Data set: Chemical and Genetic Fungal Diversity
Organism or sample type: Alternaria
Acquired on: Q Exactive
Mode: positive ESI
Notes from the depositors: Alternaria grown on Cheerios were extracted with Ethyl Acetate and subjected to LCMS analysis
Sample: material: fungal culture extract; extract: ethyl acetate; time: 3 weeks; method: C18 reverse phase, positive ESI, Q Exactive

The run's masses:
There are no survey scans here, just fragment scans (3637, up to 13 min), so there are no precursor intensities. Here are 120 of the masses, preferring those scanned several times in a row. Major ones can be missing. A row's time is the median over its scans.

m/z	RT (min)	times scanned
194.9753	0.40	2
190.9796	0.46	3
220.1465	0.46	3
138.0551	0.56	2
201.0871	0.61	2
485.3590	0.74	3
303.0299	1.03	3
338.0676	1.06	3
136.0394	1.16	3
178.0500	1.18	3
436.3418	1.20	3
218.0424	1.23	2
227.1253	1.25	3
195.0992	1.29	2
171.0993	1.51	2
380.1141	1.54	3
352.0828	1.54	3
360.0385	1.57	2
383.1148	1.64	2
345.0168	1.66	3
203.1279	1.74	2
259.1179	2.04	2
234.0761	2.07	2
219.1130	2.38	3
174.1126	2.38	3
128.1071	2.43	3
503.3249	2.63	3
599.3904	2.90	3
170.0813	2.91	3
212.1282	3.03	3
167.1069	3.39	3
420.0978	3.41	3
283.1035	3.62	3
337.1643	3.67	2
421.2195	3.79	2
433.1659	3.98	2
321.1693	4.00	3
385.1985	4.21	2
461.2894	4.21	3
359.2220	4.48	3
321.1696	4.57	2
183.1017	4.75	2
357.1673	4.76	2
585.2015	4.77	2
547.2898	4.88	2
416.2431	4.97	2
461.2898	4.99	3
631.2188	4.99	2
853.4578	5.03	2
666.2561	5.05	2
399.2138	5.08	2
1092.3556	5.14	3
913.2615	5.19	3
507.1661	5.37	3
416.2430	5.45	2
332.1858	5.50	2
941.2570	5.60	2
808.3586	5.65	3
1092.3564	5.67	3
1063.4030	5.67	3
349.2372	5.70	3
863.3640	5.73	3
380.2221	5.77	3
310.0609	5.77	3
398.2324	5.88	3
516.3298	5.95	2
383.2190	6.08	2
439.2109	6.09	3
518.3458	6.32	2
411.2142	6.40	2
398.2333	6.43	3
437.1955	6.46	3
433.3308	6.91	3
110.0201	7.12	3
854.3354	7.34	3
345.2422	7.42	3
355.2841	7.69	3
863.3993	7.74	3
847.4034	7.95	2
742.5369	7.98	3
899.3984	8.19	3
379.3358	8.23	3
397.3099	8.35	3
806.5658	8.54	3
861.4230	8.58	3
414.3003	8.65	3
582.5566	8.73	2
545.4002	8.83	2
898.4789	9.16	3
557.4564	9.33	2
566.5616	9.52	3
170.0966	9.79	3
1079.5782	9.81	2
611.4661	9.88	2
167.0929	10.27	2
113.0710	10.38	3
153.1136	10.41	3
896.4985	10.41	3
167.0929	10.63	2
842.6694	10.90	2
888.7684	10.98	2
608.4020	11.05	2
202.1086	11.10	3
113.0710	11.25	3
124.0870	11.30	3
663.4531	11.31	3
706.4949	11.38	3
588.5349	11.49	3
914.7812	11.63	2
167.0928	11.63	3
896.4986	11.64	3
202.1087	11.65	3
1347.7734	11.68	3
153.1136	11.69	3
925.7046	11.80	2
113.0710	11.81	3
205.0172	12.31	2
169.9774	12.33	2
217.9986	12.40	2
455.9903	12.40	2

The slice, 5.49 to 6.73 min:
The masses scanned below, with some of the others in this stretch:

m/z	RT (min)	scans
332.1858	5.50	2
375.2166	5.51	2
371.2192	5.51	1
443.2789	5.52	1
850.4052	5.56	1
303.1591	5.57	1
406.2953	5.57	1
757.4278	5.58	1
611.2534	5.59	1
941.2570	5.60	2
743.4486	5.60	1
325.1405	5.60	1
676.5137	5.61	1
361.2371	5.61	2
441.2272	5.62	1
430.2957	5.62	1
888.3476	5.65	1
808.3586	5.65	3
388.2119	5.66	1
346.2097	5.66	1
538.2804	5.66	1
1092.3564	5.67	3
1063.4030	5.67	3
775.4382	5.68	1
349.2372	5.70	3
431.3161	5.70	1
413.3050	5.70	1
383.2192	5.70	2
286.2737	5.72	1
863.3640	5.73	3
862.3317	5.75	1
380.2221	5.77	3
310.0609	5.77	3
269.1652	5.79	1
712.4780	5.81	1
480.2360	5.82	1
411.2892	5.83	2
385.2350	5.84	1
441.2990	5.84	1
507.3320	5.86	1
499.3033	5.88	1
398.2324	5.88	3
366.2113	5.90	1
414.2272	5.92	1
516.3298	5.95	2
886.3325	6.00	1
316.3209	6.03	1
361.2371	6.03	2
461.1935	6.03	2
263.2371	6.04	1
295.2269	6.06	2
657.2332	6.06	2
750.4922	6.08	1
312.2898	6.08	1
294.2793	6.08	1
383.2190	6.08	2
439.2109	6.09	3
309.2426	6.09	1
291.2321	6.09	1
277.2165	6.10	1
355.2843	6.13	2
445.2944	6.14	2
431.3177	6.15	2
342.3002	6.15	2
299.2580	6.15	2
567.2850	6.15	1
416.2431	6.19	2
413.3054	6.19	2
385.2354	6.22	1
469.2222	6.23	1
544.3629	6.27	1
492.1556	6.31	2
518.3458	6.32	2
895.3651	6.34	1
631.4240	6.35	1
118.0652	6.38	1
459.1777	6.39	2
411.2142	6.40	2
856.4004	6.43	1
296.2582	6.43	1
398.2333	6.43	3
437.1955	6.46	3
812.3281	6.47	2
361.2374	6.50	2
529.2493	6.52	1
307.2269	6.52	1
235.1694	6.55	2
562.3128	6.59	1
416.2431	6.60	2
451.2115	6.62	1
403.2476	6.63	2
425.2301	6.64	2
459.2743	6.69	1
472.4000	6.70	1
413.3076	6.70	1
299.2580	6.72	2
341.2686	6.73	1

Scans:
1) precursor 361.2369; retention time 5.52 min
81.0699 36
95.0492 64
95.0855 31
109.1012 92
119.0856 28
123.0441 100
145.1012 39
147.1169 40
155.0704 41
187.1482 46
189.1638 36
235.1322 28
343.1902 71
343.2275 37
Likely formula C22H32O4 ([M+H]+, ion C22H33O4+). Class: Prenol lipids.
Peaks: 81.0699 = C6H9+; 95.0492 = C6H7O+; 95.0855 = C7H11+; 109.1012 = C8H13+; 119.0856 = C9H11+; 123.0441 = C7H7O2+; 145.1012 = C11H13+; 147.1169 = C11H15+; 155.0704 = C8H11O3+; 187.1482 = C14H19+; 189.1638 = C14H21+; 235.1322 = C14H19O3+; 343.2275 = C22H31O3+

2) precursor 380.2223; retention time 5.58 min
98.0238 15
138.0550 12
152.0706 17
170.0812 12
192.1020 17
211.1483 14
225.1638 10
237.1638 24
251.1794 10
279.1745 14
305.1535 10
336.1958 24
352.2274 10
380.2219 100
Ion formula C24H30NO3+; adduct and structure open.
Peaks: 98.0238 = C4H4NO2+; 138.0550 = C7H8NO2+; 152.0706 = C8H10NO2+; 170.0812 = C8H12NO3+; 192.1020 = C11H14NO2+; 211.1483 = C16H19+; 225.1638 = C17H21+; 237.1638 = C18H21+; 251.1794 = C19H23+; 279.1745 = C20H23O+; 305.1535 = C21H21O2+; 336.1958 = C22H26NO2+; 352.2274 = C23H30NO2+; 380.2219 = C24H30NO3+ (precursor)

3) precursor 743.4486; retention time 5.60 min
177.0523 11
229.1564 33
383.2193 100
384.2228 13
Elutes with scan 1, and the two masses fit one molecule, C22H32O4, as [M+H]+ there and [2M+Na]+ here. So this ion is probably C44H64NaO8+.
Peaks: 177.0523 = C8H10NaO3+; 229.1564 = C14H22NaO+; 383.2193 = C22H32NaO4+

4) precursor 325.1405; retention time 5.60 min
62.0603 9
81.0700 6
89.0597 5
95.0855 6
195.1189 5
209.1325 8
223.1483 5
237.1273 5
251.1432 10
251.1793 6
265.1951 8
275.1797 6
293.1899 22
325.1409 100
Likely formula C18H22O4 ([M+Na]+, ion C18H22NaO4+). This ion alone may not settle the call.
Peaks: 81.0700 = C6H9+; 95.0855 = C7H11+; 209.1325 = C16H17+; 223.1483 = C17H19+; 237.1273 = C17H17O+; 251.1432 = C18H19O+; 325.1409 = C18H22NaO4+ (precursor)

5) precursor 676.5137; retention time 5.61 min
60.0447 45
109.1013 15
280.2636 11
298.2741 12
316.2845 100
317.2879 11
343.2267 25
Tentative formulas, best first: C40H70NO7+, score 0.76. Top candidate: [M+H]+ of C40H69NO7. If C40H70NO7+: peaks explained: 343.2267 C22H31O3+, 316.2845 C18H38NO3+, 298.2741 C18H36NO2+, 280.2636 C18H34NO+, 109.1013 C8H13+, 60.0447 C2H6NO+. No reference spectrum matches.

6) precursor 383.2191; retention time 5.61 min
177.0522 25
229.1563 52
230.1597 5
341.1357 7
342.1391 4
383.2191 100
Likely formula C22H32O4 ([M+Na]+, ion C22H32NaO4+). Class: Prenol lipids.
Peaks: 177.0522 = C8H10NaO3+; 229.1563 = C14H22NaO+; 383.2191 = C22H32NaO4+ (precursor)

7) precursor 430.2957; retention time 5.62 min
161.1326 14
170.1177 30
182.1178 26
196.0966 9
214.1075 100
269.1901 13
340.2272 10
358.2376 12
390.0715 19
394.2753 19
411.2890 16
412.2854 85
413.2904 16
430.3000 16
C26H39NO4, [M+H]+: C1(C)(C2C=CC3CC(C)CC(C)C3C2C(=O)c2c(O)c(C(C)CC)n(C)c2O)OC1C or an isomer (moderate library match).
Peaks: 161.1326 = C12H17+; 170.1177 = C9H16NO2+; 182.1178 = C10H16NO2+; 196.0966 = C10H14NO3+; 214.1075 = C10H16NO4+; 340.2272 = C22H30NO2+; 358.2376 = C22H32NO3+; 394.2753 = C26H36NO2+; 412.2854 = C26H38NO3+; 430.3000 = C26H40NO4+ (precursor)

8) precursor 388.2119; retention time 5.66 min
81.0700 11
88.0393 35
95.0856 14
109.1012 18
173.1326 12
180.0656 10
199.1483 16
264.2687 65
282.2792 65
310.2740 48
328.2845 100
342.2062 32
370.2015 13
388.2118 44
Ion formula C22H30NO5+; adduct and structure open. This scan alone may not settle the call. Much of the strong signal is not assigned to this ion.

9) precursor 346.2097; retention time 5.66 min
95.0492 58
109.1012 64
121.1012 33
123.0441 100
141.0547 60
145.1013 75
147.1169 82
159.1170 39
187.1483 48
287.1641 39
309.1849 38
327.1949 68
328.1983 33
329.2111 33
Best ion formula, uncertain: C21H29O4+. The selected precursor is its M+1 isotope peak.

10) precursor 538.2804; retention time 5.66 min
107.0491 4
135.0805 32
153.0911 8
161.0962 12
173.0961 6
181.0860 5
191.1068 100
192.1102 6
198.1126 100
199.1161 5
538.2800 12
Tentative formulas, best first: C31H40NO7+, score 0.74. If C31H40NO7+: assigned product ions: 198.1126 C10H16NO3+, 191.1068 C12H15O2+, 181.0860 C10H13O3+, 173.0961 C12H13O+, 161.0962 C11H13O+, 153.0911 C9H13O2+, 135.0805 C9H11O+, 107.0491 C7H7O+. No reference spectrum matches.

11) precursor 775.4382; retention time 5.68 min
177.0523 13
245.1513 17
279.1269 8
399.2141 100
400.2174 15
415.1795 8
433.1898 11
Likely formula C22H32O5 ([2M+Na]+, ion C44H64NaO10+). Class: Prenol lipids. This ion alone may not settle the call.
Peaks: 177.0523 = C8H10NaO3+; 245.1513 = C14H22NaO2+; 399.2141 = C22H32NaO5+

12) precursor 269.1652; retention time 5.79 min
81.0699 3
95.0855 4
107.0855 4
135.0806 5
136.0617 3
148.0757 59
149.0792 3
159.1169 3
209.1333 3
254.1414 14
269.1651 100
Likely Michler`s ketone, CN(C)c1ccc(C(=O)c2ccc(N(C)C)cc2)cc1 (C17H20N2O, [M+H]+).
Peaks: 81.0699 = C6H9+; 95.0855 = C7H11+; 107.0855 = C8H11+; 135.0806 = C9H11O+; 148.0757 = C9H10NO+ from *C(=O)c1ccc(N(C)C)cc1; 159.1169 = C12H15+; 209.1333 = C16H17+; 254.1414 = C16H18N2O+•; 269.1651 = C17H21N2O+ (precursor)
Ranked candidates for C17H20N2O [M+H]+: Michler`s ketone, CN(C)c1ccc(C(=O)c2ccc(N(C)C)cc2)cc1 89%; something else 11%

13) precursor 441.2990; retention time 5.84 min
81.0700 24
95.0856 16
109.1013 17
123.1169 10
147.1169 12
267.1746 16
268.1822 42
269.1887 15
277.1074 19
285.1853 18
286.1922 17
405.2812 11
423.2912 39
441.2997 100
Ion formula C28H41O4+; adduct and structure open. Class: Steroids and steroid derivatives.
Peaks: 81.0700 = C6H9+; 95.0856 = C7H11+; 109.1013 = C8H13+; 123.1169 = C9H15+; 147.1169 = C11H15+; 267.1746 = C19H23O+; 268.1822 = C19H24O+•; 285.1853 = C19H25O2+; 286.1922 = C19H26O2+•; 423.2912 = C28H39O3+; 441.2997 = C28H41O4+ (precursor)

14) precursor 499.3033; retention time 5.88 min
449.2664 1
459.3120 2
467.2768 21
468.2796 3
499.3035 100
Likely formula C28H44O6 ([M+Na]+, ion C28H44NaO6+).
Peaks: 459.3120 = C28H43O5+; 467.2768 = C27H40NaO5+; 499.3035 = C28H44NaO6+ (precursor)

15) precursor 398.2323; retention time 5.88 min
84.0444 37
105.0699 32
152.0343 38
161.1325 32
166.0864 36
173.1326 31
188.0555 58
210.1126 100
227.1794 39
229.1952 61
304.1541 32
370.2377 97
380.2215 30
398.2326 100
Likely formula C24H31NO4 ([M+H]+, ion C24H32NO4+).
Peaks: 84.0444 = C4H6NO+; 105.0699 = C8H9+; 152.0343 = C7H6NO3+; 161.1325 = C12H17+; 166.0864 = C9H12NO2+; 173.1326 = C13H17+; 210.1126 = C11H16NO3+; 227.1794 = C17H23+; 229.1952 = C17H25+; 304.1541 = C17H22NO4+; 370.2377 = C23H32NO3+; 380.2215 = C24H30NO3+; 398.2326 = C24H32NO4+ (precursor)
Ranked candidates for C24H31NO4 [M+H]+: Altercrasin E, CC=CC1C=C2C=CC3CC(C)CCC3C2(C)C(=O)C12C(=O)NC(C(C)O)C2=O 10%; CC=CC=CC1C=CC2CC(C)C=CC2C1(C)C(O)=C1C(=O)NC(C(C)O)C1=O (in silico) 10%; something else 80%

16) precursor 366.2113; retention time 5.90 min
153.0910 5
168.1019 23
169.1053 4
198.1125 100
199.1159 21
Tentative formulas, best first: C16H32NO8+, score 0.22. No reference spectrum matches.

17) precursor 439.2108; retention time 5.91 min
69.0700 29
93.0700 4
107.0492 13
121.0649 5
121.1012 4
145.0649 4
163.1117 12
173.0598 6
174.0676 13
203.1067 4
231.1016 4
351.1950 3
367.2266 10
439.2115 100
Likely formula C26H30O6 ([M+H]+, ion C26H31O6+).
Peaks: 69.0700 = C5H9+; 93.0700 = C7H9+; 107.0492 = C7H7O+; 121.0649 = C8H9O+; 121.1012 = C9H13+; 145.0649 = C10H9O+; 163.1117 = C11H15O+; 173.0598 = C11H9O2+; 174.0676 = C11H10O2+•; 203.1067 = C13H15O2+; 231.1016 = C14H15O3+; 351.1950 = C23H27O3+; 367.2266 = C24H31O3+; 439.2115 = C26H31O6+ (precursor)
Ranked candidates for C26H30O6 [M+H]+: CCC(C)C=CC=CC=CC(=O)C=C(O)C1=C2CC3=C(COC(C)C3)C(=O)C2(C)OC1=O (in silico) 10%; something else 90%

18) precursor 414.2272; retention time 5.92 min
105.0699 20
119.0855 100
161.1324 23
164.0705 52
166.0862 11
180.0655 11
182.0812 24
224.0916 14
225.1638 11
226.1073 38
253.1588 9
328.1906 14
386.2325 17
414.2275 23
Ion formula C24H32NO5+; adduct and structure open.
Peaks: 105.0699 = C8H9+; 119.0855 = C9H11+; 161.1324 = C12H17+; 164.0705 = C9H10NO2+; 166.0862 = C9H12NO2+; 180.0655 = C9H10NO3+; 182.0812 = C9H12NO3+; 224.0916 = C11H14NO4+; 225.1638 = C17H21+; 226.1073 = C11H16NO4+; 253.1588 = C18H21O+; 328.1906 = C20H26NO3+; 386.2325 = C23H32NO4+; 414.2275 = C24H32NO5+ (precursor)

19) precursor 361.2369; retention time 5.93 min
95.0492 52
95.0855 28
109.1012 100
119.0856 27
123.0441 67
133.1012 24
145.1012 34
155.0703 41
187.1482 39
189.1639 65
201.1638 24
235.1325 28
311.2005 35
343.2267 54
Ion formula C22H33O4+; adduct and structure open. Class: Prenol lipids.
Peaks: 95.0492 = C6H7O+; 95.0855 = C7H11+; 109.1012 = C8H13+; 119.0856 = C9H11+; 123.0441 = C7H7O2+; 133.1012 = C10H13+; 145.1012 = C11H13+; 155.0703 = C8H11O3+; 187.1482 = C14H19+; 189.1639 = C14H21+; 201.1638 = C15H21+; 235.1325 = C14H19O3+; 311.2005 = C21H27O2+; 343.2267 = C22H31O3+

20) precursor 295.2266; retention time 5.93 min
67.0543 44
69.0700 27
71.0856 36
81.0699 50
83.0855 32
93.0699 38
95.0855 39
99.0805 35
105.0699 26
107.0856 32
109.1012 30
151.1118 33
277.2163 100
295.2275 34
Ion formula C18H31O3+; adduct and structure open.
Peaks: 67.0543 = C5H7+; 69.0700 = C5H9+; 71.0856 = C5H11+; 81.0699 = C6H9+; 83.0855 = C6H11+; 93.0699 = C7H9+; 95.0855 = C7H11+; 99.0805 = C6H11O+; 105.0699 = C8H9+; 107.0856 = C8H11+; 109.1012 = C8H13+; 151.1118 = C10H15O+; 277.2163 = C18H29O2+; 295.2275 = C18H31O3+ (precursor)

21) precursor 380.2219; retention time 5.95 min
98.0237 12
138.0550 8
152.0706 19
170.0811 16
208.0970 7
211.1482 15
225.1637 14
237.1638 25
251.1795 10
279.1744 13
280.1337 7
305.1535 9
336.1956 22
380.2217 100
Best ion formula, uncertain: C24H30NO3+.
Peaks: 98.0237 = C4H4NO2+; 138.0550 = C7H8NO2+; 152.0706 = C8H10NO2+; 170.0811 = C8H12NO3+; 208.0970 = C11H14NO3+; 211.1482 = C16H19+; 225.1637 = C17H21+; 237.1638 = C18H21+; 251.1795 = C19H23+; 279.1744 = C20H23O+; 280.1337 = C18H18NO2+; 305.1535 = C21H21O2+; 336.1956 = C22H26NO2+; 380.2217 = C24H30NO3+ (precursor)

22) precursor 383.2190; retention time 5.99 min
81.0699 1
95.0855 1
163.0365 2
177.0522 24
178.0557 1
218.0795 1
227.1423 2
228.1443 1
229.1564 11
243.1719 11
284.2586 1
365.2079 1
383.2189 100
Likely formula C22H32O4 ([M+Na]+, ion C22H32NaO4+).
Peaks: 81.0699 = C6H9+; 95.0855 = C7H11+; 163.0365 = C7H8NaO3+; 177.0522 = C8H10NaO3+; 227.1423 = C16H19O+; 229.1564 = C14H22NaO+; 243.1719 = C15H24NaO+; 365.2079 = C22H30NaO3+; 383.2189 = C22H32NaO4+ (precursor)
Ranked candidates for C22H32O4 [M+Na]+: BCA 5, COC1CCC(=O)C(CC2C(C(C)=CCC=C(C)C)=CCC2(C)O)=C1O 8%; Tricycloalternarene 10b, COC1CCC2=C(CC3C(C(C)CCC=C(C)CO)=CCC3(C)O2)C1=O 6%; something else 86%

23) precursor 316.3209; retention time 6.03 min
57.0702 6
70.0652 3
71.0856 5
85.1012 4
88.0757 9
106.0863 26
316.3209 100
Ion formula C19H42NO2+; adduct and structure open.
Peaks: 57.0702 = C4H9+; 71.0856 = C5H11+; 85.1012 = C6H13+; 316.3209 = C19H42NO2+ (precursor)

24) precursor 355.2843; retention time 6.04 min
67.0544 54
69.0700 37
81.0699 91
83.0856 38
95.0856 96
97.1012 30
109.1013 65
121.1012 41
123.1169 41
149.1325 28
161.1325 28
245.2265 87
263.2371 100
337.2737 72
Ion formula C21H39O4+; adduct and structure open.
Peaks: 67.0544 = C5H7+; 69.0700 = C5H9+; 81.0699 = C6H9+; 83.0856 = C6H11+; 95.0856 = C7H11+; 97.1012 = C7H13+; 109.1013 = C8H13+; 121.1012 = C9H13+; 123.1169 = C9H15+; 149.1325 = C11H17+; 161.1325 = C12H17+; 245.2265 = C18H29+; 263.2371 = C18H31O+; 337.2737 = C21H37O3+

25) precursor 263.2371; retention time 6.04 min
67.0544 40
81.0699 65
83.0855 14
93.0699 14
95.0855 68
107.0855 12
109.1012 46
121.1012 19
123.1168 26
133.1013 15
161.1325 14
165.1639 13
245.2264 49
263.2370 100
Ion formula C18H31O+; adduct and structure open. Class: Fatty Acyls.
Peaks: 67.0544 = C5H7+; 81.0699 = C6H9+; 83.0855 = C6H11+; 93.0699 = C7H9+; 95.0855 = C7H11+; 107.0855 = C8H11+; 109.1012 = C8H13+; 121.1012 = C9H13+; 123.1168 = C9H15+; 133.1013 = C10H13+; 161.1325 = C12H17+; 165.1639 = C12H21+; 245.2264 = C18H29+; 263.2370 = C18H31O+ (precursor)

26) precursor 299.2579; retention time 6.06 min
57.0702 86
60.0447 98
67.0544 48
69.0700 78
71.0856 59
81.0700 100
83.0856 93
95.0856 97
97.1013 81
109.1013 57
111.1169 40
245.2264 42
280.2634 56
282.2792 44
Ion formula C18H35O3+; adduct and structure open.
Peaks: 57.0702 = C4H9+; 67.0544 = C5H7+; 69.0700 = C5H9+; 71.0856 = C5H11+; 81.0700 = C6H9+; 83.0856 = C6H11+; 95.0856 = C7H11+; 97.1013 = C7H13+; 109.1013 = C8H13+; 111.1169 = C8H15+; 245.2264 = C18H29+

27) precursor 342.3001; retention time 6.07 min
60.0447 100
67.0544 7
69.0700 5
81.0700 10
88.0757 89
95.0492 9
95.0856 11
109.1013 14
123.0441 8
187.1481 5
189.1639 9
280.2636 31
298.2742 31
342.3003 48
Best ion formula, uncertain: C20H40NO3+.
Peaks: 60.0447 = C2H6NO+; 67.0544 = C5H7+; 69.0700 = C5H9+; 81.0700 = C6H9+; 88.0757 = C4H10NO+; 95.0492 = C6H7O+; 95.0856 = C7H11+; 109.1013 = C8H13+; 123.0441 = C7H7O2+; 187.1481 = C14H19+; 280.2636 = C18H34NO+; 298.2742 = C18H36NO2+; 342.3003 = C20H40NO3+ (precursor)

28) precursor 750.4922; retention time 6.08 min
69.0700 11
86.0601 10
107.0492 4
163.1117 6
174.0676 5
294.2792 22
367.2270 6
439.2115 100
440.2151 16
By mass alone: 163.1117 C11H15O+, 86.0601 C4H8NO+, 69.0700 C5H9+. No formula scored well. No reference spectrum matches.

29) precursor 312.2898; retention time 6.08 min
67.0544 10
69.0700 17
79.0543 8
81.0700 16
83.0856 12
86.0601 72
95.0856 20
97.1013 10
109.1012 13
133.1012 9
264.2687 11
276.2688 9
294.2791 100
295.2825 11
Tentatively the lipid SPB 19:2;O2 (C19H37NO2, [M+H]+).
Peaks: 67.0544 = C5H7+; 69.0700 = C5H9+; 79.0543 = C6H7+; 81.0700 = C6H9+; 83.0856 = C6H11+; 86.0601 = C4H8NO+; 95.0856 = C7H11+; 97.1013 = C7H13+; 109.1012 = C8H13+; 133.1012 = C10H13+; 264.2687 = C18H34N+; 276.2688 = C19H34N+; 294.2791 = C19H36NO+

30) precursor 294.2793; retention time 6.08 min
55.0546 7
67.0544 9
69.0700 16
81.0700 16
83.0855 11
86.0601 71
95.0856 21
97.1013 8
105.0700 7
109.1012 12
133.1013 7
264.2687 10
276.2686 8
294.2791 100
Elutes with scan 29, and together they fit one molecule, C19H37NO2, as [M+H]+ there and [M+H-H2O]+ here. That would make the ion C19H36NO+.
Peaks: 55.0546 = C4H7+; 67.0544 = C5H7+; 69.0700 = C5H9+; 81.0700 = C6H9+; 83.0855 = C6H11+; 86.0601 = C4H8NO+; 95.0856 = C7H11+; 97.1013 = C7H13+; 105.0700 = C8H9+; 109.1012 = C8H13+; 133.1013 = C10H13+; 264.2687 = C18H34N+; 276.2686 = C19H34N+; 294.2791 = C19H36NO+ (precursor)

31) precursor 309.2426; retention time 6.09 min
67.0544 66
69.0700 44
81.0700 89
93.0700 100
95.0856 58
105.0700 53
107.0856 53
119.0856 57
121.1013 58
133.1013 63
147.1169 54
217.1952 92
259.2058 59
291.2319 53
Ion formula C19H33O3+; adduct and structure open.
Peaks: 67.0544 = C5H7+; 69.0700 = C5H9+; 81.0700 = C6H9+; 93.0700 = C7H9+; 95.0856 = C7H11+; 105.0700 = C8H9+; 107.0856 = C8H11+; 119.0856 = C9H11+; 121.1013 = C9H13+; 133.1013 = C10H13+; 147.1169 = C11H15+; 217.1952 = C16H25+; 259.2058 = C18H27O+; 291.2319 = C19H31O2+

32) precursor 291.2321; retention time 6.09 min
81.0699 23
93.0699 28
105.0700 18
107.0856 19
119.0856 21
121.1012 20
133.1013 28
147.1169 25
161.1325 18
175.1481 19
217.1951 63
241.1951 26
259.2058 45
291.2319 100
Ion formula C19H31O2+; adduct and structure open.
Peaks: 81.0699 = C6H9+; 93.0699 = C7H9+; 105.0700 = C8H9+; 107.0856 = C8H11+; 119.0856 = C9H11+; 121.1012 = C9H13+; 133.1013 = C10H13+; 147.1169 = C11H15+; 161.1325 = C12H17+; 175.1481 = C13H19+; 217.1951 = C16H25+; 241.1951 = C18H25+; 259.2058 = C18H27O+; 291.2319 = C19H31O2+ (precursor)

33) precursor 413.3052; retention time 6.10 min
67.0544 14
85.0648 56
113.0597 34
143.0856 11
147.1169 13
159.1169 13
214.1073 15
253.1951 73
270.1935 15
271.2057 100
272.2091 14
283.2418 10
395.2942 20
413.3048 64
Ion formula C27H41O3+; adduct and structure open.
Peaks: 67.0544 = C5H7+; 85.0648 = C5H9O+; 113.0597 = C6H9O2+; 143.0856 = C11H11+; 147.1169 = C11H15+; 159.1169 = C12H15+; 253.1951 = C19H25+; 271.2057 = C19H27O+; 283.2418 = C21H31+; 395.2942 = C27H39O2+; 413.3048 = C27H41O3+ (precursor)

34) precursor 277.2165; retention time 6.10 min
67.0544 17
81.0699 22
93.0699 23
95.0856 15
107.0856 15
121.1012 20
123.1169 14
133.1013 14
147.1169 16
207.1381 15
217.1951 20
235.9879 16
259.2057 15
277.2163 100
Ion formula C18H29O2+; adduct and structure open. Class: Fatty Acyls.
Peaks: 67.0544 = C5H7+; 81.0699 = C6H9+; 93.0699 = C7H9+; 95.0856 = C7H11+; 107.0856 = C8H11+; 121.1012 = C9H13+; 123.1169 = C9H15+; 133.1013 = C10H13+; 147.1169 = C11H15+; 207.1381 = C13H19O2+; 217.1951 = C16H25+; 259.2057 = C18H27O+; 277.2163 = C18H29O2+ (precursor)

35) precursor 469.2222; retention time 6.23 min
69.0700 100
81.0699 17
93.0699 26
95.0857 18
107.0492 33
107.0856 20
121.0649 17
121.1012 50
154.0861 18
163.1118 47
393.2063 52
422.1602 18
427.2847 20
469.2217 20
Ion formula C27H33O7+; adduct and structure open.
Peaks: 69.0700 = C5H9+; 81.0699 = C6H9+; 93.0699 = C7H9+; 95.0857 = C7H11+; 107.0492 = C7H7O+; 107.0856 = C8H11+; 121.0649 = C8H9O+; 121.1012 = C9H13+; 163.1118 = C11H15O+; 393.2063 = C25H29O4+; 469.2217 = C27H33O7+ (precursor)

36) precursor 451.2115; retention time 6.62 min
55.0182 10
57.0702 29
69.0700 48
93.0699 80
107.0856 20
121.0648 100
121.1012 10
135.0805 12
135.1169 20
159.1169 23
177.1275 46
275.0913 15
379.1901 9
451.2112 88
Ion formula C27H31O6+; adduct and structure open.
Peaks: 55.0182 = C3H3O+; 57.0702 = C4H9+; 69.0700 = C5H9+; 93.0699 = C7H9+; 107.0856 = C8H11+; 121.0648 = C8H9O+; 121.1012 = C9H13+; 135.0805 = C9H11O+; 135.1169 = C10H15+; 159.1169 = C12H15+; 177.1275 = C12H17O+; 275.0913 = C15H15O5+; 379.1901 = C24H27O4+; 451.2112 = C27H31O6+ (precursor)

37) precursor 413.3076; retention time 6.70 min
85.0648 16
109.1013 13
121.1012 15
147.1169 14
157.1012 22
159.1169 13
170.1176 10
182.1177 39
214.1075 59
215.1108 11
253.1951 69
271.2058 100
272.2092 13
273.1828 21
By mass alone: 170.1176 C9H16NO2+, 159.1169 C12H15+, 157.1012 C12H13+, 147.1169 C11H15+, 121.1012 C9H13+, 109.1013 C8H13+, 85.0648 C5H9O+. No formula scored well. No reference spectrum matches.

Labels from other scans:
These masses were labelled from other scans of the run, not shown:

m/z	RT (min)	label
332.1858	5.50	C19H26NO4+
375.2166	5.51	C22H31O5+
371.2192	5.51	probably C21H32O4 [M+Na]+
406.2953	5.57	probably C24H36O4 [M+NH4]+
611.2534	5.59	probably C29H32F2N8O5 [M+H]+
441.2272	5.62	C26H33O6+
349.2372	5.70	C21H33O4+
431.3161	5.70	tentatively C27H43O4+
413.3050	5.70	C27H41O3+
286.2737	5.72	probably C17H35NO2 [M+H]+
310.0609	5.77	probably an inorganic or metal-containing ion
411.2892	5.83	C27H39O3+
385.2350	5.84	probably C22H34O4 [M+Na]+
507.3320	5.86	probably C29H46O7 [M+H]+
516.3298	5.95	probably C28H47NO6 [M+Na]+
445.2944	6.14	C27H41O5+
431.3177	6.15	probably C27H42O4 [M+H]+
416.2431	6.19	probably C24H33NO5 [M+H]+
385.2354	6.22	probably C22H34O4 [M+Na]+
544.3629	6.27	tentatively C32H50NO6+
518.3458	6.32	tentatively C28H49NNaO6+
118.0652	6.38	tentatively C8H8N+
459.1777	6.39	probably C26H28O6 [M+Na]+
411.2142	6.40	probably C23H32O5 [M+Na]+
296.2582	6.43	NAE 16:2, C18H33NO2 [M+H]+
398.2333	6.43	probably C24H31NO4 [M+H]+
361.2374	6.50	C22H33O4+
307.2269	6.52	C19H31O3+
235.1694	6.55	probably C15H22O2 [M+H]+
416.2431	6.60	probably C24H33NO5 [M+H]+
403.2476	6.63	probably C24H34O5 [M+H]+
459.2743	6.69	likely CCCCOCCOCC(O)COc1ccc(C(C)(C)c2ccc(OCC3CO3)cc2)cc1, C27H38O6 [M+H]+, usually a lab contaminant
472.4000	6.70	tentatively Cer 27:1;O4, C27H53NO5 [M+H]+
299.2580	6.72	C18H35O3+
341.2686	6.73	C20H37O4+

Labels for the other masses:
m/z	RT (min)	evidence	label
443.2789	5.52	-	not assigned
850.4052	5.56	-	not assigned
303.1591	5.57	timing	probably [M+H]+ of the molecule that gives 325.1405 (C18H22O4)
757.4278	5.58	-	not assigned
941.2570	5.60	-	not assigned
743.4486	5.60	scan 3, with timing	probably [2M+Na]+ of the molecule that gives 361.2371 (C22H32O4)
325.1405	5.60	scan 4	probably C18H22O4 [M+Na]+
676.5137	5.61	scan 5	not assigned
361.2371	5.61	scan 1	probably C22H32O4 [M+H]+
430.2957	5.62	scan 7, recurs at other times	tentatively CCC(C)c1c(O)c(C(=O)C2C3C(C)CC(C)CC3C=CC2C2(C)OC2C)c(O)n1C or an isomer, C26H39NO4 [M+H]+ (perhaps background, or a peak's tail)
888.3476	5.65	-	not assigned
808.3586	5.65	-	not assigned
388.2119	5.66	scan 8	probably C22H30NO5+ (the spectrum may be mixed)
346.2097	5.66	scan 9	perhaps an isotope peak of C21H29O4+
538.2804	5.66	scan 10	not assigned
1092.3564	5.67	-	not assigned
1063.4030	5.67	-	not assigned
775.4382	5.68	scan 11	probably C22H32O5 [2M+Na]+
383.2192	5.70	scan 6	probably C22H32O4 [M+Na]+
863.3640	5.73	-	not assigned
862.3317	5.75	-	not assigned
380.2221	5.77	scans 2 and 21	C24H30NO3+
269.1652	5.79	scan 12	likely Michler`s ketone, C17H20N2O [M+H]+, usually a lab contaminant
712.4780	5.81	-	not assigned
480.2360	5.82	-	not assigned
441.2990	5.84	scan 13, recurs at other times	C28H41O4+ (perhaps background, or a peak's tail)
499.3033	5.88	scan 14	probably C28H44O6 [M+Na]+
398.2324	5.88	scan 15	probably C24H31NO4 [M+H]+
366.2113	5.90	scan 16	not assigned
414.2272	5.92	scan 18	C24H32NO5+
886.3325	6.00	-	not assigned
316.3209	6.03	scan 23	C19H42NO2+
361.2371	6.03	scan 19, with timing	probably [M+H]+ of the molecule that gives 383.2190 (C22H32O4)
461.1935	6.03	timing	probably [M+Na]+ of the molecule that gives 439.2109 (C26H30O6)
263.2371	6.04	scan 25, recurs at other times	C18H31O+ (perhaps background, or a peak's tail)
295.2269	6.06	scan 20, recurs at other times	C18H31O3+ (perhaps background, or a peak's tail)
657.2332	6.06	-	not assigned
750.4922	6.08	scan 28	not assigned
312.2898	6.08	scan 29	tentatively SPB 19:2;O2, C19H37NO2 [M+H]+
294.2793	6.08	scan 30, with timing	probably [M+H-H2O]+ of the molecule that gives 312.2898 (tentatively SPB 19:2;O2)
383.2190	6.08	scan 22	probably C22H32O4 [M+Na]+
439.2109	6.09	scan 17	probably C26H30O6 [M+H]+
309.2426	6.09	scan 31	C19H33O3+
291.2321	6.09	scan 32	C19H31O2+
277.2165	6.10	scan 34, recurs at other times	C18H29O2+ (perhaps background, or a peak's tail)
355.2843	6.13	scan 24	C21H39O4+
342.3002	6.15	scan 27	tentatively C20H40NO3+
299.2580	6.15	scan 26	C18H35O3+
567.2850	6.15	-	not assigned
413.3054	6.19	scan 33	C27H41O3+
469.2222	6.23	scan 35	C27H33O7+
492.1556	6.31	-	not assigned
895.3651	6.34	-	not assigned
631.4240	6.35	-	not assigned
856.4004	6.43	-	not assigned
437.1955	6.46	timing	probably [M+H]+ of the molecule that gives 459.1777 (C26H28O6)
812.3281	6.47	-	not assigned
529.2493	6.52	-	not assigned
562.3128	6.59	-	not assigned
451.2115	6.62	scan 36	C27H31O6+
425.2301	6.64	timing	probably [M+Na]+ of the molecule that gives 403.2476 (C24H34O5)
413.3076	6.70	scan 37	not assigned

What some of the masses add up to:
- At 5.60 min, 2 masses probably come from one molecule, C18H22O4: 325.1405 [M+Na]+ and 303.1591 [M+H]+.
- At 5.61 min, 2 masses probably come from one molecule, C22H32O4: 361.2371 [M+H]+ and 743.4486 [2M+Na]+.
- At 6.08 min, 2 masses probably come from one molecule, tentatively SPB 19:2;O2 (C19H37NO2): 312.2898 [M+H]+ and 294.2793 [M+H-H2O]+.
- At 6.08 min, 2 masses probably come from one molecule, C22H32O4: 383.2190 [M+Na]+ and 361.2371 [M+H]+.
- At 6.09 min, 2 masses probably come from one molecule, C26H30O6: 439.2109 [M+H]+ and 461.1935 [M+Na]+.
- At 6.39 min, 2 masses probably come from one molecule, C26H28O6: 459.1777 [M+Na]+ and 437.1955 [M+H]+.
- At 6.63 min, 2 masses probably come from one molecule, C24H34O5: 403.2476 [M+H]+ and 425.2301 [M+Na]+.